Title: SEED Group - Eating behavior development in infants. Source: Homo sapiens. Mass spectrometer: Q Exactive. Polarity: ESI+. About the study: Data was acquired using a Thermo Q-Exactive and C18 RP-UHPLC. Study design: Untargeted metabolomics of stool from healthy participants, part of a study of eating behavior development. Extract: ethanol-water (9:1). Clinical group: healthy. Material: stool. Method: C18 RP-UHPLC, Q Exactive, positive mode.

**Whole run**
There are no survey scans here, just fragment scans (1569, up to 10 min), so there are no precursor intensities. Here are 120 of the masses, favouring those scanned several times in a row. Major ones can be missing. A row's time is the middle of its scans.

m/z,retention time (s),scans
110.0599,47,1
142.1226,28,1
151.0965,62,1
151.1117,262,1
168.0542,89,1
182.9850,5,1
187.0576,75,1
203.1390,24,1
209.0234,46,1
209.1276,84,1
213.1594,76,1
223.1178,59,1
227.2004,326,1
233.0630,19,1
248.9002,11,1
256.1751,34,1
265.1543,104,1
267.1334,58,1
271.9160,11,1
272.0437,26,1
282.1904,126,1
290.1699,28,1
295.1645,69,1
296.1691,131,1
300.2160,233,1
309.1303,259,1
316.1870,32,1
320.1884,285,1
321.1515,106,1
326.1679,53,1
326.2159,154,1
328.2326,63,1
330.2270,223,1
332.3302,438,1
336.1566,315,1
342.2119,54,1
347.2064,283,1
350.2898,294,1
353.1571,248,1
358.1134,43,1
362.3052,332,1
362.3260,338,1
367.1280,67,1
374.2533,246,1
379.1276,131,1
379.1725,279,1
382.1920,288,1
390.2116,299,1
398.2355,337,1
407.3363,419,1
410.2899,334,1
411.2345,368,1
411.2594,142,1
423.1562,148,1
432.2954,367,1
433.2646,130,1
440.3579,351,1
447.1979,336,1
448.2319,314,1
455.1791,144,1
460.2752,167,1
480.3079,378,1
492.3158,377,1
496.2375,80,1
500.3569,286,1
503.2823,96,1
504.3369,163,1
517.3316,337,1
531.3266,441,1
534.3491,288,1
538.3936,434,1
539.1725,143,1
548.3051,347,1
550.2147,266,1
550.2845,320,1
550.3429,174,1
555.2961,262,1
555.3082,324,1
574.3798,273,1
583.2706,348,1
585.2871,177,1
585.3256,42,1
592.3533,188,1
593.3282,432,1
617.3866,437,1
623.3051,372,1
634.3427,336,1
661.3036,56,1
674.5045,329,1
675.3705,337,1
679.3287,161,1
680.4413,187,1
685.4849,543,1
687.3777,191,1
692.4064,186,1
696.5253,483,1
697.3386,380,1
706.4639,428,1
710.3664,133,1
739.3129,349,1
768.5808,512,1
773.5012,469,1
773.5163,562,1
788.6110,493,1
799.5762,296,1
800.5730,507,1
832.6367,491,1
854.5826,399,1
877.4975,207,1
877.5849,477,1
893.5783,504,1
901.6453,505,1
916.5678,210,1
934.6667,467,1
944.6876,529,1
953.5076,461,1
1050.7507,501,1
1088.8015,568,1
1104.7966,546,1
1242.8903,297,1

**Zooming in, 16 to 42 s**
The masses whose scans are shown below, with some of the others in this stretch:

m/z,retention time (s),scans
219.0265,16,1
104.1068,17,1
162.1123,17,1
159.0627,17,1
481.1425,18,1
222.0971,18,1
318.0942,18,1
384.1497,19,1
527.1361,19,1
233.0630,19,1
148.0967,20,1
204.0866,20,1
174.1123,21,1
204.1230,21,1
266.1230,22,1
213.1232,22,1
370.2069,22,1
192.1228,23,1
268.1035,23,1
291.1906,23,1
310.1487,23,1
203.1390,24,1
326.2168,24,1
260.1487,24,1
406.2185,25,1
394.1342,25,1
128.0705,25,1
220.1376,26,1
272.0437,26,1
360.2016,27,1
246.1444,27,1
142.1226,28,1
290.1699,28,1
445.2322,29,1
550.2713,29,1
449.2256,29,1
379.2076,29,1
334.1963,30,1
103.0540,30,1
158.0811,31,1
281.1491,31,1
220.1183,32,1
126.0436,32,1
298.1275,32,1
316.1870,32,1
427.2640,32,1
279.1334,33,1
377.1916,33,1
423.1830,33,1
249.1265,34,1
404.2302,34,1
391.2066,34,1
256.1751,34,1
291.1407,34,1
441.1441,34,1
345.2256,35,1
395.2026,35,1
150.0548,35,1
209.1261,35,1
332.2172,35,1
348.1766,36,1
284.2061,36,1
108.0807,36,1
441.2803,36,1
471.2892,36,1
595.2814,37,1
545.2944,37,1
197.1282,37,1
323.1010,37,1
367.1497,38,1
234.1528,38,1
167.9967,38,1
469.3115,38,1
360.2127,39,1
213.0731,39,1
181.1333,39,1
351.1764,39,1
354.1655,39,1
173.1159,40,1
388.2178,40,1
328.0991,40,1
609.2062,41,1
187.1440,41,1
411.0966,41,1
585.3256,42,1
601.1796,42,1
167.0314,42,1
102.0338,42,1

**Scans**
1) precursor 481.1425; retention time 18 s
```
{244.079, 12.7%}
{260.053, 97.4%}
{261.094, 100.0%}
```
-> Formula candidates: C25H25N2O6S+ 0.20.

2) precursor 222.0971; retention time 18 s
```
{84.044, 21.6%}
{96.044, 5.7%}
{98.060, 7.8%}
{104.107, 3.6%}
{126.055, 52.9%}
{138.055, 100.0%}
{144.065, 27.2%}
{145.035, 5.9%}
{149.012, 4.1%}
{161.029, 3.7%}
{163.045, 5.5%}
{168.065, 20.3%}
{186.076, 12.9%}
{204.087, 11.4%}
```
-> Putatively N-acetylglucosamine (C8H15NO6, [M+H]+): CC(O)=NC1C(O)OC(CO)C(O)C1O The spectrum does not separate it from N-Acetyl-D-Mannosamine (CC(=O)NC(C=O)C(O)C(O)C(O)CO). (Organic oxygen compounds > Organooxygen compounds).
Peak formulas, by exact mass:
- 204.087 = C8H14NO5+ (loss of H2O)
- 186.076 = C8H12NO4+ (loss of 2 H2O)
- 168.065 = C8H10NO3+ (loss of 3 H2O)
- 144.065 = C6H10NO3+ (loss of C2H6O3)
- 138.055 = C7H8NO2+
- 126.055 = C6H8NO2+
- 98.060 = C5H8NO+
- 96.044 = C5H6NO+
- 84.044 = C4H6NO+

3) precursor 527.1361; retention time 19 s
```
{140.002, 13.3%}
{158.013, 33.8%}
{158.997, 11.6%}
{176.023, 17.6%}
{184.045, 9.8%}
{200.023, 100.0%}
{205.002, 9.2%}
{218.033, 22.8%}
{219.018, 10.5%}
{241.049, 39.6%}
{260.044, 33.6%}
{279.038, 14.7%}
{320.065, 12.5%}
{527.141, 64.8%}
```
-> Unknown.

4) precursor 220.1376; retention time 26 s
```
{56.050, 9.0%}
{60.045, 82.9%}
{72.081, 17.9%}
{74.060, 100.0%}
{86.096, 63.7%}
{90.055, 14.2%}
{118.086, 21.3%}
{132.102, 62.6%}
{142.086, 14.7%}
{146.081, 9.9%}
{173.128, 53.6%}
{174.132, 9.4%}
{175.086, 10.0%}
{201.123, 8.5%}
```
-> Ion C9H19N2O4+, likely [M+H]+ of C9H18N2O4; structure open. Estimated probability 0.86. Likely class: Carboxylic acids and derivatives. The selected precursor is its M+1 isotope peak.

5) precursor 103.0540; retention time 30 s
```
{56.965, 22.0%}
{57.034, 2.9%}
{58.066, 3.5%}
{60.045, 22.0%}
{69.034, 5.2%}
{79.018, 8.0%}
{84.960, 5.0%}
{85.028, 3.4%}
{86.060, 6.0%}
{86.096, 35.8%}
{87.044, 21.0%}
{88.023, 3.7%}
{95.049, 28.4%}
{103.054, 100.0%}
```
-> Not annotated.

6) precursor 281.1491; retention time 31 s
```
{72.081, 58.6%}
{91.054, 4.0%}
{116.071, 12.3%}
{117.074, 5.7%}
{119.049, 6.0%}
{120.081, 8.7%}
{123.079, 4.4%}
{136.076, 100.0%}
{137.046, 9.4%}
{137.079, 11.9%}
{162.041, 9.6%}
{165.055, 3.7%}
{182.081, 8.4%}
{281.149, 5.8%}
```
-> [M+H]+ of C14H20N2O4; a weak lead is Val-Tyr, CC(C)C(N)C(=O)NC(Cc1ccc(O)cc1)C(=O)O or something close to it. Estimated probability 0.68. Likely class: Carboxylic acids and derivatives.
Chance of each structure for C14H20N2O4 [M+H]+:
- 0.22 Val-Tyr, CC(C)C(N)C(=O)NC(Cc1ccc(O)cc1)C(=O)O
- 0.05 Tyrosyl-Valine, CC(C)C(NC(=O)C(N)Cc1ccc(O)cc1)C(=O)O
- 0.73 none of these
Peak formulas, by exact mass:
- 281.149 = precursor
- 182.081 = C9H12NO3+ (loss of C5H9NO)
- 136.076 = C8H10NO+
- 120.081 = C8H10N+
- 119.049 = C8H7O+
- 116.071 = C5H10NO2+
- 72.081 = C4H10N+

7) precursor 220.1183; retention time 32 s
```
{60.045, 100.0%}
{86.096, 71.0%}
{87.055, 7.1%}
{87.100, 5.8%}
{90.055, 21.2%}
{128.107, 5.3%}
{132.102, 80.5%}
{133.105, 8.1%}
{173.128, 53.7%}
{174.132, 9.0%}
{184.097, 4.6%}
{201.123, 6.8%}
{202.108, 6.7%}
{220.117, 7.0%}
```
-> [M+H]+ of C9H17NO5; best candidate, uncertain: pantothenic acid, CC(C)(CO)C(O)C(=O)NCCC(=O)O. Estimated probability 0.59.
Chance of each structure for C9H17NO5 [M+H]+:
- 0.59 pantothenic acid, CC(C)(CO)C(O)C(=O)NCCC(=O)O
- 0.41 none of these
Peak formulas, by exact mass:
- 220.117 = precursor
- 202.108 = C9H16NO4+ (loss of H2O)
- 184.097 = C9H14NO3+ (loss of 2 H2O)
- 132.102 = C6H14NO2+ (loss of C3H4O3)
- 128.107 = C7H14NO+ (loss of C2H4O4)
- 90.055 = C3H8NO2+
- 86.096 = C5H12N+
- 60.045 = C2H6NO+

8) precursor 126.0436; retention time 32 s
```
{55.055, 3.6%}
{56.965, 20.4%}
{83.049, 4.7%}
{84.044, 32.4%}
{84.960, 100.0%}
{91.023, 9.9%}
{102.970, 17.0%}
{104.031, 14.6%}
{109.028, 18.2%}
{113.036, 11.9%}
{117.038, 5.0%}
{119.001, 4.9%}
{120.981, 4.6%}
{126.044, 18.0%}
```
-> Fragments with one fitting formula: 84.044 C4H6NO+. Often a marker: 84.044 (glutamate or glutamine fragment); isomers are possible.

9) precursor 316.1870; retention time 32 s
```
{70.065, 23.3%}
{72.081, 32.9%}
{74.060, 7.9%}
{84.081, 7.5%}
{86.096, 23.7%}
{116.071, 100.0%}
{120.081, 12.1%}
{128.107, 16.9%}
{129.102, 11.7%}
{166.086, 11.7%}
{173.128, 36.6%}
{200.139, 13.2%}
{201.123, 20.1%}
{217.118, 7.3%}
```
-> [M+H]+ of C14H25N3O5; a weak lead is Thr-Val-Pro, CC(C)C(NC(=O)C(N)C(C)O)C(=O)N1CCCC1C(=O)O or something close to it. Estimated probability 0.51. Likely class: Carboxylic acids and derivatives.
Chance of each structure for C14H25N3O5 [M+H]+:
- 0.24 Thr-Val-Pro, CC(C)C(NC(=O)C(N)C(C)O)C(=O)N1CCCC1C(=O)O
- 0.09 Val-Thr-Pro, CC(C)C(N)C(=O)NC(C(=O)N1CCCC1C(=O)O)C(C)O
- 0.67 none of these
Peak formulas, by exact mass:
- 217.118 = C9H17N2O4+ (loss of C5H9NO)
- 201.123 = C9H17N2O3+
- 200.139 = C9H18N3O2+
- 173.128 = C8H17N2O2+
- 166.086 = C9H12NO2+
- 129.102 = C6H13N2O+
- 128.107 = C7H14NO+
- 120.081 = C8H10N+
- 116.071 = C5H10NO2+
- 86.096 = C5H12N+
- 84.081 = C5H10N+
- 74.060 = C3H8NO+
- 72.081 = C4H10N+
- 70.065 = C4H8N+

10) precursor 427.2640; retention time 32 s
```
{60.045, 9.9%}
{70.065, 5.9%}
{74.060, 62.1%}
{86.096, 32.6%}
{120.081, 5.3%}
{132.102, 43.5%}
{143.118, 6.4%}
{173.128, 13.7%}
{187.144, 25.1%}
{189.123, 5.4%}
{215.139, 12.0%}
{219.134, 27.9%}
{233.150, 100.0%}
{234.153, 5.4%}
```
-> Formula candidates: C18H39N2O9+ 0.12. Fragments with one fitting formula: 173.128 C8H17N2O2+, 143.118 C7H15N2O+, 132.102 C6H14NO2+, 120.081 C8H10N+, 86.096 C5H12N+, 74.060 C3H8NO+, 70.065 C4H8N+, 60.045 C2H6NO+. Often a marker: 86.096 (leucine or isoleucine immonium); isomers are possible.

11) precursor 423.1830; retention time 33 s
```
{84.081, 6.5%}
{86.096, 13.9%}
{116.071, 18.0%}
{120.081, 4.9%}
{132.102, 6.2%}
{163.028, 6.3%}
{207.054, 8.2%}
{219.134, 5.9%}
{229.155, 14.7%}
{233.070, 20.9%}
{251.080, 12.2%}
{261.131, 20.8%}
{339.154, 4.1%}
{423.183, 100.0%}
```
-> Neutral losses: C6H10O5 to 261.131. Fragments with one fitting formula: 132.102 C6H14NO2+, 120.081 C8H10N+, 116.071 C5H10NO2+, 86.096 C5H12N+, 84.081 C5H10N+. Often a marker: 120.081 (phenylalanine immonium), 86.096 (leucine or isoleucine immonium), 84.081 (lysine or pipecolate immonium); isomers are possible.

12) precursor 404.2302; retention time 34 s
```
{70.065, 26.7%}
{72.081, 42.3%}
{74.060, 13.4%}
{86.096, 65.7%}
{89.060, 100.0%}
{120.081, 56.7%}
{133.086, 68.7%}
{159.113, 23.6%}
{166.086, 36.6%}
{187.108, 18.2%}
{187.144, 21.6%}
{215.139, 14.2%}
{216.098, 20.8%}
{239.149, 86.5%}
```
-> Fragments with one fitting formula: 159.113 C7H15N2O2+, 120.081 C8H10N+, 89.060 C4H9O2+, 86.096 C5H12N+, 74.060 C3H8NO+, 72.081 C4H10N+, 70.065 C4H8N+. Often a marker: 120.081 (phenylalanine immonium), 89.060 (polyethylene glycol unit), 86.096 (leucine or isoleucine immonium); isomers are possible.

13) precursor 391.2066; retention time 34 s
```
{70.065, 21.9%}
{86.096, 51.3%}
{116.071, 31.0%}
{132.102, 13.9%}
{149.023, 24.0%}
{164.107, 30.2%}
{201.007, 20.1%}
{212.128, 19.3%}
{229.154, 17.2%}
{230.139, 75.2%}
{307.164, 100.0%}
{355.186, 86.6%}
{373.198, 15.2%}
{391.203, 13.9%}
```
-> Ion C17H31N2O8+, likely [M+H]+ of C17H30N2O8; structure open. Estimated probability 0.90. Likely class: Carboxylic acids and derivatives. A better scan would help confirm this.
Chance of each structure for C17H30N2O8 [M+H]+:
- 0.10 CC(C)CC(NC(=O)C1CCCN1CC(=O)C(O)C(O)C(O)CO)C(=O)O (in silico)
- 0.90 none of these
Peak formulas, by exact mass:
- 373.198 = C17H29N2O7+ (loss of H2O)
- 355.186 = C17H27N2O6+ (loss of 2 H2O)
- 307.164 = C16H23N2O4+
- 230.139 = C11H20NO4+
- 229.154 = C11H21N2O3+
- 212.128 = C11H18NO3+
- 164.107 = C10H14NO+
- 149.023 = C8H5O3+
- 132.102 = C6H14NO2+
- 116.071 = C5H10NO2+
- 86.096 = C5H12N+
- 70.065 = C4H8N+

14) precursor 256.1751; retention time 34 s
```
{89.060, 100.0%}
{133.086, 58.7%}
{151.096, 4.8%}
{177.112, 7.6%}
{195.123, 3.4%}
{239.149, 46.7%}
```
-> [M+NH4]+ of C10H22O6; probably pentaethylene glycol, OCCOCCOCCOCCOCCO or a near isomer. Estimated probability 0.75. Likely class: Organooxygen compounds.
Chance of each structure for C10H22O6 [M+NH4]+:
- 0.46 pentaethylene glycol, OCCOCCOCCOCCOCCO
- 0.54 none of these
Peak formulas, by exact mass:
- 239.149 = C10H23O6+ (loss of NH3)
- 177.112 = C8H17O4+
- 151.096 = C6H15O4+
- 89.060 = C4H9O2+

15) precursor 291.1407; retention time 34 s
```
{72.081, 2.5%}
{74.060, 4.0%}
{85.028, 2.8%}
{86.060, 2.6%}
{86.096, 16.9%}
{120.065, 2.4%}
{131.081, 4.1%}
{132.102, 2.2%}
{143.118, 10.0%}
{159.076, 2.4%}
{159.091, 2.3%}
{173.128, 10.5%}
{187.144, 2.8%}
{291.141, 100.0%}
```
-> Formula candidates: C9H19N6O5+ 0.20. Fragments with one fitting formula: 173.128 C8H17N2O2+, 159.076 C6H11N2O3+, 143.118 C7H15N2O+, 132.102 C6H14NO2+, 131.081 C5H11N2O2+, 120.065 C4H10NO3+, 86.096 C5H12N+, 86.060 C4H8NO+, 85.028 C4H5O2+, 74.060 C3H8NO+, 72.081 C4H10N+. Often a marker: 86.096 (leucine or isoleucine immonium); isomers are possible.

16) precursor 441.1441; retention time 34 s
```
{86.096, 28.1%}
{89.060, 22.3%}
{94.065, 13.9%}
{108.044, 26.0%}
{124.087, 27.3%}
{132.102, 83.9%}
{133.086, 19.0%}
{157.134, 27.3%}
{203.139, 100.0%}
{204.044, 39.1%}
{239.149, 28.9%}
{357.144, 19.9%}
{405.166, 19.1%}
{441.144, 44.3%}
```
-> Likely Cc1cc(C)nc(NS(=O)(=O)c2ccc(NC3OC(CO)C(O)C(O)C3O)cc2)n1 (C18H24N4O7S, [M+H]+). Estimated probability 0.75. Likely class: Benzene and substituted derivatives.
Chance of each structure for C18H24N4O7S [M+H]+:
- 0.75 Cc1cc(C)nc(NS(=O)(=O)c2ccc(NC3OC(CO)C(O)C(O)C3O)cc2)n1
- 0.25 none of these
Peak formulas, by exact mass:
- 441.144 = precursor
- 203.139 = C9H19N2O3+
- 157.134 = C8H17N2O+
- 132.102 = C6H14NO2+
- 124.087 = C6H10N3+
- 108.044 = C6H6NO+
- 94.065 = C6H8N+
- 89.060 = C4H9O2+
- 86.096 = C5H12N+

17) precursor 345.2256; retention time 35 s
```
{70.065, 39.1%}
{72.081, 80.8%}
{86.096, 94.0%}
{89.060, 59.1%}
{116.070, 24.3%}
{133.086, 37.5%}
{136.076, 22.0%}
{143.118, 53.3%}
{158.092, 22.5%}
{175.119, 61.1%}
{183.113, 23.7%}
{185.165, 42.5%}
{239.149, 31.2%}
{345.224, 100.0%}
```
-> Best ion formula, uncertain: C14H29N6O4+. Estimated probability 0.77.
Peak formulas, by exact mass:
- 345.224 = precursor
- 185.165 = C10H21N2O+
- 183.113 = C9H15N2O2+
- 175.119 = C6H15N4O2+
- 158.092 = C6H12N3O2+
- 143.118 = C7H15N2O+
- 136.076 = C8H10NO+
- 116.070 = C5H10NO2+
- 86.096 = C5H12N+
- 72.081 = C4H10N+
- 70.065 = C4H8N+

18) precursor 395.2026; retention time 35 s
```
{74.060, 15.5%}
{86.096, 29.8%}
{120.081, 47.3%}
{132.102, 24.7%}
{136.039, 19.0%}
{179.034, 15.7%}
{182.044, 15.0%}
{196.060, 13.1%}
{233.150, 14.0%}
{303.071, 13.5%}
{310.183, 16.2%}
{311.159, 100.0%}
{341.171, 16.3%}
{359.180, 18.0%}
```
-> Ion C16H31N2O9+, likely [M+H]+ of C16H30N2O9; structure open. A better scan would help confirm this. Estimated probability 0.80.
Peak formulas, by exact mass:
- 341.171 = C16H25N2O6+ (loss of 3 H2O)
- 311.159 = C15H23N2O5+
- 233.150 = C10H21N2O4+
- 196.060 = C9H10NO4+
- 182.044 = C8H8NO4+
- 179.034 = C9H7O4+
- 136.039 = C7H6NO2+
- 132.102 = C6H14NO2+
- 120.081 = C8H10N+
- 86.096 = C5H12N+
- 74.060 = C3H8NO+

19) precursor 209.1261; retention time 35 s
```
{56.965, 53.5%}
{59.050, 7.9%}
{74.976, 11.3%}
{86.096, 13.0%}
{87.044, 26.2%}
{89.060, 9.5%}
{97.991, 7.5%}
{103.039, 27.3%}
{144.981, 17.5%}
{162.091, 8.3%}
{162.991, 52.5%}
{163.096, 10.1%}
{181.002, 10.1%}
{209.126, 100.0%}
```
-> Composition C9H18N2NaO2+; not identified further. Another ion of the same compound would help confirm this.

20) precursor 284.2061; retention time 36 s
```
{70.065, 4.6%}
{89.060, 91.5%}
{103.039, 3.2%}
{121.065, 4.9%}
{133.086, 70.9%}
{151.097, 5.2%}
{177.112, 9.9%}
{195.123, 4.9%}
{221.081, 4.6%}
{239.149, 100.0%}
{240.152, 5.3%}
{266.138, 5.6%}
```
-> [M+NH4]+ of C12H26O6; best candidate, uncertain: 3,6,9,12,15-Pentaoxaheptadecan-1-ol, CCOCCOCCOCCOCCOCCO. Estimated probability 0.54. Likely class: Organooxygen compounds.
Chance of each structure for C12H26O6 [M+NH4]+:
- 0.54 3,6,9,12,15-Pentaoxaheptadecan-1-ol, CCOCCOCCOCCOCCOCCO
- 0.46 none of these
Peak formulas, by exact mass:
- 239.149 = C10H23O6+ (loss of C2H7N)
- 195.123 = C8H19O5+ (loss of C4H11NO)
- 151.097 = C6H15O4+
- 121.065 = C8H9O+
- 89.060 = C4H9O2+

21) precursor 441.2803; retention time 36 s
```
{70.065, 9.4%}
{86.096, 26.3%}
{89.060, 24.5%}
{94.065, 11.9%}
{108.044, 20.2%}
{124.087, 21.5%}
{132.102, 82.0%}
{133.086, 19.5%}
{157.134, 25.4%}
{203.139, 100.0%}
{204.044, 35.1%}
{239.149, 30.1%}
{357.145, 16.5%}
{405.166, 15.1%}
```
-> Fragments with one fitting formula: 157.134 C8H17N2O+, 132.102 C6H14NO2+, 124.087 C6H10N3+, 108.044 C6H6NO+, 94.065 C6H8N+, 89.060 C4H9O2+, 86.096 C5H12N+, 70.065 C4H8N+. Often a marker: 89.060 (polyethylene glycol unit), 86.096 (leucine or isoleucine immonium); isomers are possible.

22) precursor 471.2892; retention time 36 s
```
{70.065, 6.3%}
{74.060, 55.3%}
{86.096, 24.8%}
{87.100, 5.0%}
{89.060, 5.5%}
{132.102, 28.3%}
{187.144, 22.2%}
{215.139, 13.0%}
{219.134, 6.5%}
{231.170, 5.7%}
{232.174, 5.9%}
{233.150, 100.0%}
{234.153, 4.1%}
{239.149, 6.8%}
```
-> Formula candidates: C24H43N2O5S+ 0.12. Fragments with one fitting formula: 132.102 C6H14NO2+, 89.060 C4H9O2+, 86.096 C5H12N+, 74.060 C3H8NO+, 70.065 C4H8N+. Often a marker: 86.096 (leucine or isoleucine immonium); isomers are possible.

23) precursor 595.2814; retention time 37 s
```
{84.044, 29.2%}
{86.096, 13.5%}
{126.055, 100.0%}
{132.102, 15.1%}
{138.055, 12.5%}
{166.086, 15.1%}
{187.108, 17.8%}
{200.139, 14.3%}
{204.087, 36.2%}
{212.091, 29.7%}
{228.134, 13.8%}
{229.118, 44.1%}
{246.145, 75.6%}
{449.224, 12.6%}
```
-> Ion C24H43N4O13+, likely [M+H]+ of C24H42N4O13; structure open. Estimated probability 0.86.
Peak formulas, by exact mass:
- 449.224 = C18H33N4O9+
- 246.145 = C10H20N3O4+
- 229.118 = C10H17N2O4+
- 228.134 = C10H18N3O3+
- 212.091 = C10H14NO4+
- 204.087 = C8H14NO5+
- 200.139 = C9H18N3O2+
- 187.108 = C8H15N2O3+
- 166.086 = C9H12NO2+
- 138.055 = C7H8NO2+
- 132.102 = C6H14NO2+
- 126.055 = C6H8NO2+
- 86.096 = C5H12N+
- 84.044 = C4H6NO+

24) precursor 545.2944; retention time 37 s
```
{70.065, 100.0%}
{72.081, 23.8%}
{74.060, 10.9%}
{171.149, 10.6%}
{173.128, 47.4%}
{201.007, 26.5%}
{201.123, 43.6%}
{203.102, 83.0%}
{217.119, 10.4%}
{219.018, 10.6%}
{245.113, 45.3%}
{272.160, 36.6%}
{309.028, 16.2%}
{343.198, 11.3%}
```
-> Ion C23H41N6O9+, likely [M+H]+ of C23H40N6O9; structure open. Estimated probability 0.82. Likely class: Polypeptides.
Chance of each structure for C23H40N6O9 [M+H]+:
- 0.46 CC(NC(=O)C(NC(=O)C(N)C(C)O)C(C)C)C(=O)NC(C)C(=O)N1CCCC1C(=O)NC(CO)C(=O)O
- 0.54 none of these
Peak formulas, by exact mass:
- 343.198 = C15H27N4O5+
- 272.160 = C12H22N3O4+
- 245.113 = C10H17N2O5+
- 203.102 = C8H15N2O4+
- 201.123 = C9H17N2O3+
- 173.128 = C8H17N2O2+
- 171.149 = C9H19N2O+
- 74.060 = C3H8NO+
- 72.081 = C4H10N+
- 70.065 = C4H8N+

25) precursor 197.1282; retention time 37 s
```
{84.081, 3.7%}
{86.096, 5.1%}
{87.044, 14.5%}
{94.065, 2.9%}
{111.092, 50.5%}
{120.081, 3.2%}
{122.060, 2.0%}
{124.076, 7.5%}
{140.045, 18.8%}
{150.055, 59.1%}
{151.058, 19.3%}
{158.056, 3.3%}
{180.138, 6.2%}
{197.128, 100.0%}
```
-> Best ion formula, uncertain: C10H17N2O2+.

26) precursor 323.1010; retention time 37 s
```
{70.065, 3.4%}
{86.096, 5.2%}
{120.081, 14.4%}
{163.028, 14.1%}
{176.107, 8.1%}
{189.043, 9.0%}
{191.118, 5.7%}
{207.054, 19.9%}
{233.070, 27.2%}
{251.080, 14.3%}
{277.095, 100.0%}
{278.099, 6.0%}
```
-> Reads as metal adduct ion. Estimated probability 0.51.

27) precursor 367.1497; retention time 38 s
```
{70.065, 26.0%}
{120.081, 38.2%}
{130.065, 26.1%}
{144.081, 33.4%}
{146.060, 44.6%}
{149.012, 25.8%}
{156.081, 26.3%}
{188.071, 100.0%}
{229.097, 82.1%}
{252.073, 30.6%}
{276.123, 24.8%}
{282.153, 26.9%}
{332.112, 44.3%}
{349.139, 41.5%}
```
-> [M+H]+ of C17H22N2O7; probably 1-beta-D-Glucopyranosyl-L-tryptophan, NC(Cc1cn(C2OC(CO)C(O)C(O)C2O)c2ccccc12)C(=O)O or a near isomer. Estimated probability 0.81.
Peak formulas, by exact mass:
- 349.139 = C17H21N2O6+ (loss of H2O)
- 332.112 = C17H18NO6+ (loss of H2O + NH3)
- 276.123 = C15H18NO4+ (loss of C2H5NO3)
- 229.097 = C13H13N2O2+
- 188.071 = C11H10NO2+
- 156.081 = C11H10N+
- 146.060 = C9H8NO+
- 144.081 = C10H10N+
- 130.065 = C9H8N+
- 120.081 = C8H10N+
- 70.065 = C4H8N+

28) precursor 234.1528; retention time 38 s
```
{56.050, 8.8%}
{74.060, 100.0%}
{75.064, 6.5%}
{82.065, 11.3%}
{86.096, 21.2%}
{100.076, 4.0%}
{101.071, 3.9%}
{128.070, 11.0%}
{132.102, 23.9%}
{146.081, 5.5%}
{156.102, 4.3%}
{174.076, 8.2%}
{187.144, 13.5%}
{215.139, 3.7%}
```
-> [M+H]+ of C10H20N2O4; a weak lead is Ile-Thr, CCC(C)C(N)C(=O)NC(C(=O)O)C(C)O or something close to it. Estimated probability 0.50. Likely class: Carboxylic acids and derivatives. The selected precursor is its M+1 isotope peak.

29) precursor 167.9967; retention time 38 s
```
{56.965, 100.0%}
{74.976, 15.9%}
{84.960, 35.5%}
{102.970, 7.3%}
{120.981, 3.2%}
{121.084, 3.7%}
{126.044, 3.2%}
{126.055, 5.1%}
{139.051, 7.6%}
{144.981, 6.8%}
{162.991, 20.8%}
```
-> Likely calcium adduct ion: CaC5H6NO3+. Estimated probability 0.73.

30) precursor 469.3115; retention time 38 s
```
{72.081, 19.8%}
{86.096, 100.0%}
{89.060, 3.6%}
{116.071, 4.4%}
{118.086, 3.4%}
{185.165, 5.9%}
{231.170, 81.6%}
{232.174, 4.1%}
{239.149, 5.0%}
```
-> Formula candidates: C21H45N2O9+ 0.24. Fragments with one fitting formula: 86.096 C5H12N+, 72.081 C4H10N+. Often a marker: 86.096 (leucine or isoleucine immonium); isomers are possible.

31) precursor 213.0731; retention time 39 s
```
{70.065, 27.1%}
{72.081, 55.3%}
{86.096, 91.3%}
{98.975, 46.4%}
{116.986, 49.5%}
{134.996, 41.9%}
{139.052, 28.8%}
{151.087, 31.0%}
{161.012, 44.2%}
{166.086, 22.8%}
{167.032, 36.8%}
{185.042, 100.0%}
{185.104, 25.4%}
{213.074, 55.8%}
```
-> Neutral losses: C2H4 to 185.042, C2H6O to 167.032. Fragments with one fitting formula: 70.065 C4H8N+. Often a marker: 70.065 (proline immonium); isomers are possible.

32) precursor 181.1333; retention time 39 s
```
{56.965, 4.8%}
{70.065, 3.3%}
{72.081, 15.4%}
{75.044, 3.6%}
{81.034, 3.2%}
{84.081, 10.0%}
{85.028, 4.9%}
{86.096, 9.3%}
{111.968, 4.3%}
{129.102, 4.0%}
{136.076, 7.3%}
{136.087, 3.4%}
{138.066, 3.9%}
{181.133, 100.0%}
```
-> Ion C10H17N2O+, likely [M+H]+ of C10H16N2O; structure open. Estimated probability 0.84.
Peak formulas, by exact mass:
- 181.133 = precursor
- 136.076 = C8H10NO+ (loss of C2H7N)
- 129.102 = C6H13N2O+ (loss of C4H4)
- 86.096 = C5H12N+ (loss of C5H5NO)
- 84.081 = C5H10N+ (loss of C5H7NO)
- 81.034 = C5H5O+
- 72.081 = C4H10N+
- 70.065 = C4H8N+

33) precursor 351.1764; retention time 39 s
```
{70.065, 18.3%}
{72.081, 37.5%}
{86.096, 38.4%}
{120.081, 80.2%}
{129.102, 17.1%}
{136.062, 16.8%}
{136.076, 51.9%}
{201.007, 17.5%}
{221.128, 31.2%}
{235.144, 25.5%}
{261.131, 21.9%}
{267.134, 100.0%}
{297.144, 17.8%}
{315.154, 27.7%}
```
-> Best ion formula, uncertain: C14H27N2O8+. Estimated probability 0.74.
Peak formulas, by exact mass:
- 315.154 = C14H23N2O6+ (loss of 2 H2O)
- 297.144 = C14H21N2O5+ (loss of 3 H2O)
- 267.134 = C13H19N2O4+
- 235.144 = C13H19N2O2+
- 221.128 = C12H17N2O2+
- 136.076 = C8H10NO+
- 129.102 = C6H13N2O+
- 120.081 = C8H10N+
- 86.096 = C5H12N+
- 72.081 = C4H10N+
- 70.065 = C4H8N+

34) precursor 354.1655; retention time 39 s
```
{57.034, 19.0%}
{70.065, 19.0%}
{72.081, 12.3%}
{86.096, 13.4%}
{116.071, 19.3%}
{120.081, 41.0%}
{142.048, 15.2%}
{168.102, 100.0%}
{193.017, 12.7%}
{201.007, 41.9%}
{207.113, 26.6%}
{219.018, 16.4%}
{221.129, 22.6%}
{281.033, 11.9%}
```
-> Fragments with one fitting formula: 120.081 C8H10N+, 116.071 C5H10NO2+, 86.096 C5H12N+, 72.081 C4H10N+, 70.065 C4H8N+, 57.034 C3H5O+. Often a marker: 120.081 (phenylalanine immonium), 70.065 (proline immonium); isomers are possible.

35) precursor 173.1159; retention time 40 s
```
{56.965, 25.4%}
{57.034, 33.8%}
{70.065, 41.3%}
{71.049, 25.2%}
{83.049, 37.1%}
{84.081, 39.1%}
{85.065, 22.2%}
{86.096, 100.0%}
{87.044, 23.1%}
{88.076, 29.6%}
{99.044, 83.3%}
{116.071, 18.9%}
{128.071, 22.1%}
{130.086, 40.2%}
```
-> Fragments with one fitting formula: 130.086 C6H12NO2+, 128.071 C6H10NO2+, 116.071 C5H10NO2+, 99.044 C5H7O2+, 87.044 C4H7O2+, 85.065 C5H9O+, 83.049 C5H7O+, 71.049 C4H7O+, 57.034 C3H5O+.

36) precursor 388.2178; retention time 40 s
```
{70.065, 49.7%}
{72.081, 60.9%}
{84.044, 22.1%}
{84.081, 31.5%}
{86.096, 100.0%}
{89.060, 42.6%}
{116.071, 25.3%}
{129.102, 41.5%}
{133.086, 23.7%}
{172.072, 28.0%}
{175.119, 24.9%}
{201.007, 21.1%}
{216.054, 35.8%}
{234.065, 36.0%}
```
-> Best ion formula, uncertain: C16H30N5O6+. Estimated probability 0.63.
Peak formulas, by exact mass:
- 175.119 = C6H15N4O2+
- 172.072 = C6H10N3O3+
- 129.102 = C6H13N2O+
- 116.071 = C5H10NO2+
- 89.060 = C4H9O2+
- 86.096 = C5H12N+
- 84.081 = C5H10N+
- 84.044 = C4H6NO+
- 72.081 = C4H10N+
- 70.065 = C4H8N+

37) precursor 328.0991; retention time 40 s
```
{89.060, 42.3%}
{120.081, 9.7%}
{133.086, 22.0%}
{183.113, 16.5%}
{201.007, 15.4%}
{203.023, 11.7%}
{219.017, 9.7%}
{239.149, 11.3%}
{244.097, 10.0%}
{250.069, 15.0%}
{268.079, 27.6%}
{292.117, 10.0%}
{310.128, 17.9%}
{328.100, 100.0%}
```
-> Ion C12H19NNaO8+, likely [M+Na]+ of C12H19NO8; structure open. A better scan would help confirm this. Estimated probability 0.84.
Peak formulas, by exact mass:
- 328.100 = precursor
- 268.079 = C10H15NNaO6+ (loss of C2H4O2)
- 250.069 = C10H13NNaO5+ (loss of C2H6O3)
- 120.081 = C8H10N+
- 89.060 = C4H9O2+

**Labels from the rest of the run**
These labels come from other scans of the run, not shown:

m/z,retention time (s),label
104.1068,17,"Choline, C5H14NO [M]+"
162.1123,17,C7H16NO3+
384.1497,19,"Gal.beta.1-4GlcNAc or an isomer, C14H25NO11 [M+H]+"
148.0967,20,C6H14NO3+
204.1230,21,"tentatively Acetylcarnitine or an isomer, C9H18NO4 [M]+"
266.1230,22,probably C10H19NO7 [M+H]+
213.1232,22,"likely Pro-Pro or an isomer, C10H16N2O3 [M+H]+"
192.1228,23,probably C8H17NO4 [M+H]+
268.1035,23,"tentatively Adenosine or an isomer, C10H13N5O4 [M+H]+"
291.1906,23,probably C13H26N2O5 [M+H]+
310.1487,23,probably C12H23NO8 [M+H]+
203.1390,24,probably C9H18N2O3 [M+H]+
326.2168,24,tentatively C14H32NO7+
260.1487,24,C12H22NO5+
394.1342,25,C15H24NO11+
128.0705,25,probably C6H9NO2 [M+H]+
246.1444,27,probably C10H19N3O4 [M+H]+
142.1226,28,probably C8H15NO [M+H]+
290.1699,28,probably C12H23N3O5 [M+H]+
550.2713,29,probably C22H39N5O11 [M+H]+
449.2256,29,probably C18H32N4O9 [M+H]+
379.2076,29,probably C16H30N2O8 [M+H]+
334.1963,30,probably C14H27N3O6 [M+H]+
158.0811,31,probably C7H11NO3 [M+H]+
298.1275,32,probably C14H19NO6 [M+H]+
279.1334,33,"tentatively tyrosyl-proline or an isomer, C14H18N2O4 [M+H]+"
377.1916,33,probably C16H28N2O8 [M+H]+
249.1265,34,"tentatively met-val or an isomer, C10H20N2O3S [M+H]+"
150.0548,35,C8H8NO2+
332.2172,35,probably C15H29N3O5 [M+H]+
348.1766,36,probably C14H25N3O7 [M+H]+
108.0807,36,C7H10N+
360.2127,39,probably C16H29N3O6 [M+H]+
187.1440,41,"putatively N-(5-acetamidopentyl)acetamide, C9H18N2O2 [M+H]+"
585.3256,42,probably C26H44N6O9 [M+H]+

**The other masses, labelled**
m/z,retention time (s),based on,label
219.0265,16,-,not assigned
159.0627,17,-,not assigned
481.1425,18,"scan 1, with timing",probably [2M+K]+ of the molecule that gives 222.0971 (putatively N-acetylglucosamine or an isomer)
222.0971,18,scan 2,"putatively N-acetylglucosamine or an isomer, C8H15NO6 [M+H]+"
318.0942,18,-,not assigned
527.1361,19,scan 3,not assigned
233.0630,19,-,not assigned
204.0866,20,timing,probably [M+H-H2O]+ of the molecule that gives 222.0971 (putatively N-acetylglucosamine or an isomer)
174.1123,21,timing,probably [M+H-H2O]+ of the molecule that gives 192.1228 (C8H17NO4)
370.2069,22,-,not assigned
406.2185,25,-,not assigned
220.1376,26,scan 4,perhaps an isotope peak of C9H19N2O4+
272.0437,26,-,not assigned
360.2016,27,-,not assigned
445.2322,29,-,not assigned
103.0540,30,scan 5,not assigned
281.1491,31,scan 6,"tentatively Val-Tyr or an isomer, C14H20N2O4 [M+H]+"
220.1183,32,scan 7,"tentatively pantothenic acid, C9H17NO5 [M+H]+"
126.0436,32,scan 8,not assigned
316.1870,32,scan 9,"tentatively Thr-Val-Pro or an isomer, C14H25N3O5 [M+H]+"
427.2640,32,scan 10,not assigned
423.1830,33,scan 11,not assigned
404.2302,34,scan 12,not assigned
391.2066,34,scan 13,probably C17H30N2O8 [M+H]+
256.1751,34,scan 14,"likely pentaethylene glycol or an isomer, C10H22O6 [M+NH4]+, usually a lab contaminant"
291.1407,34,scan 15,not assigned
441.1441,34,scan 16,"likely Cc1cc(C)nc(NS(=O)(=O)c2ccc(NC3OC(CO)C(O)C(O)C3O)cc2)n1, C18H24N4O7S [M+H]+"
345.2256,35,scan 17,tentatively C14H29N6O4+
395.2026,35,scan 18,probably C16H30N2O9 [M+H]+
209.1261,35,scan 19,probably C9H18N2NaO2+
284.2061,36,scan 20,"tentatively 3,6,9,12,15-Pentaoxaheptadecan-1-ol, C12H26O6 [M+NH4]+, usually a lab contaminant"
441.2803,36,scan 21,not assigned
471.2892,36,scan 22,not assigned
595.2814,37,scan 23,probably C24H42N4O13 [M+H]+
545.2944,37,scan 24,probably C23H40N6O9 [M+H]+
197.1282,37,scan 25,tentatively C10H17N2O2+
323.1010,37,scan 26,probably a metal adduct ion
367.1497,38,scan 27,"likely 1-beta-D-Glucopyranosyl-L-tryptophan or an isomer, C17H22N2O7 [M+H]+"
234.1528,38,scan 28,perhaps an isotope peak of C10H21N2O4+
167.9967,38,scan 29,probably a calcium adduct ion
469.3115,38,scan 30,not assigned
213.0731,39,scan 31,not assigned
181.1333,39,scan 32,probably C10H16N2O [M+H]+
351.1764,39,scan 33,tentatively C14H27N2O8+
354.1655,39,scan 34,not assigned
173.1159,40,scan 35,not assigned
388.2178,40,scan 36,tentatively C16H30N5O6+
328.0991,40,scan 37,probably C12H19NO8 [M+Na]+
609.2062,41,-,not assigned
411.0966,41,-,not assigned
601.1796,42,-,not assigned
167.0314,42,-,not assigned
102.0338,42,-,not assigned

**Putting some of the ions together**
- At 18 s, 3 masses probably come from one molecule, putatively N-acetylglucosamine or an isomer (C8H15NO6): 222.0971 [M+H]+, 204.0866 [M+H-H2O]+ and 481.1425 [2M+K]+.
- At 23 s, 2 masses probably come from one molecule, C8H17NO4: 192.1228 [M+H]+ and 174.1123 [M+H-H2O]+.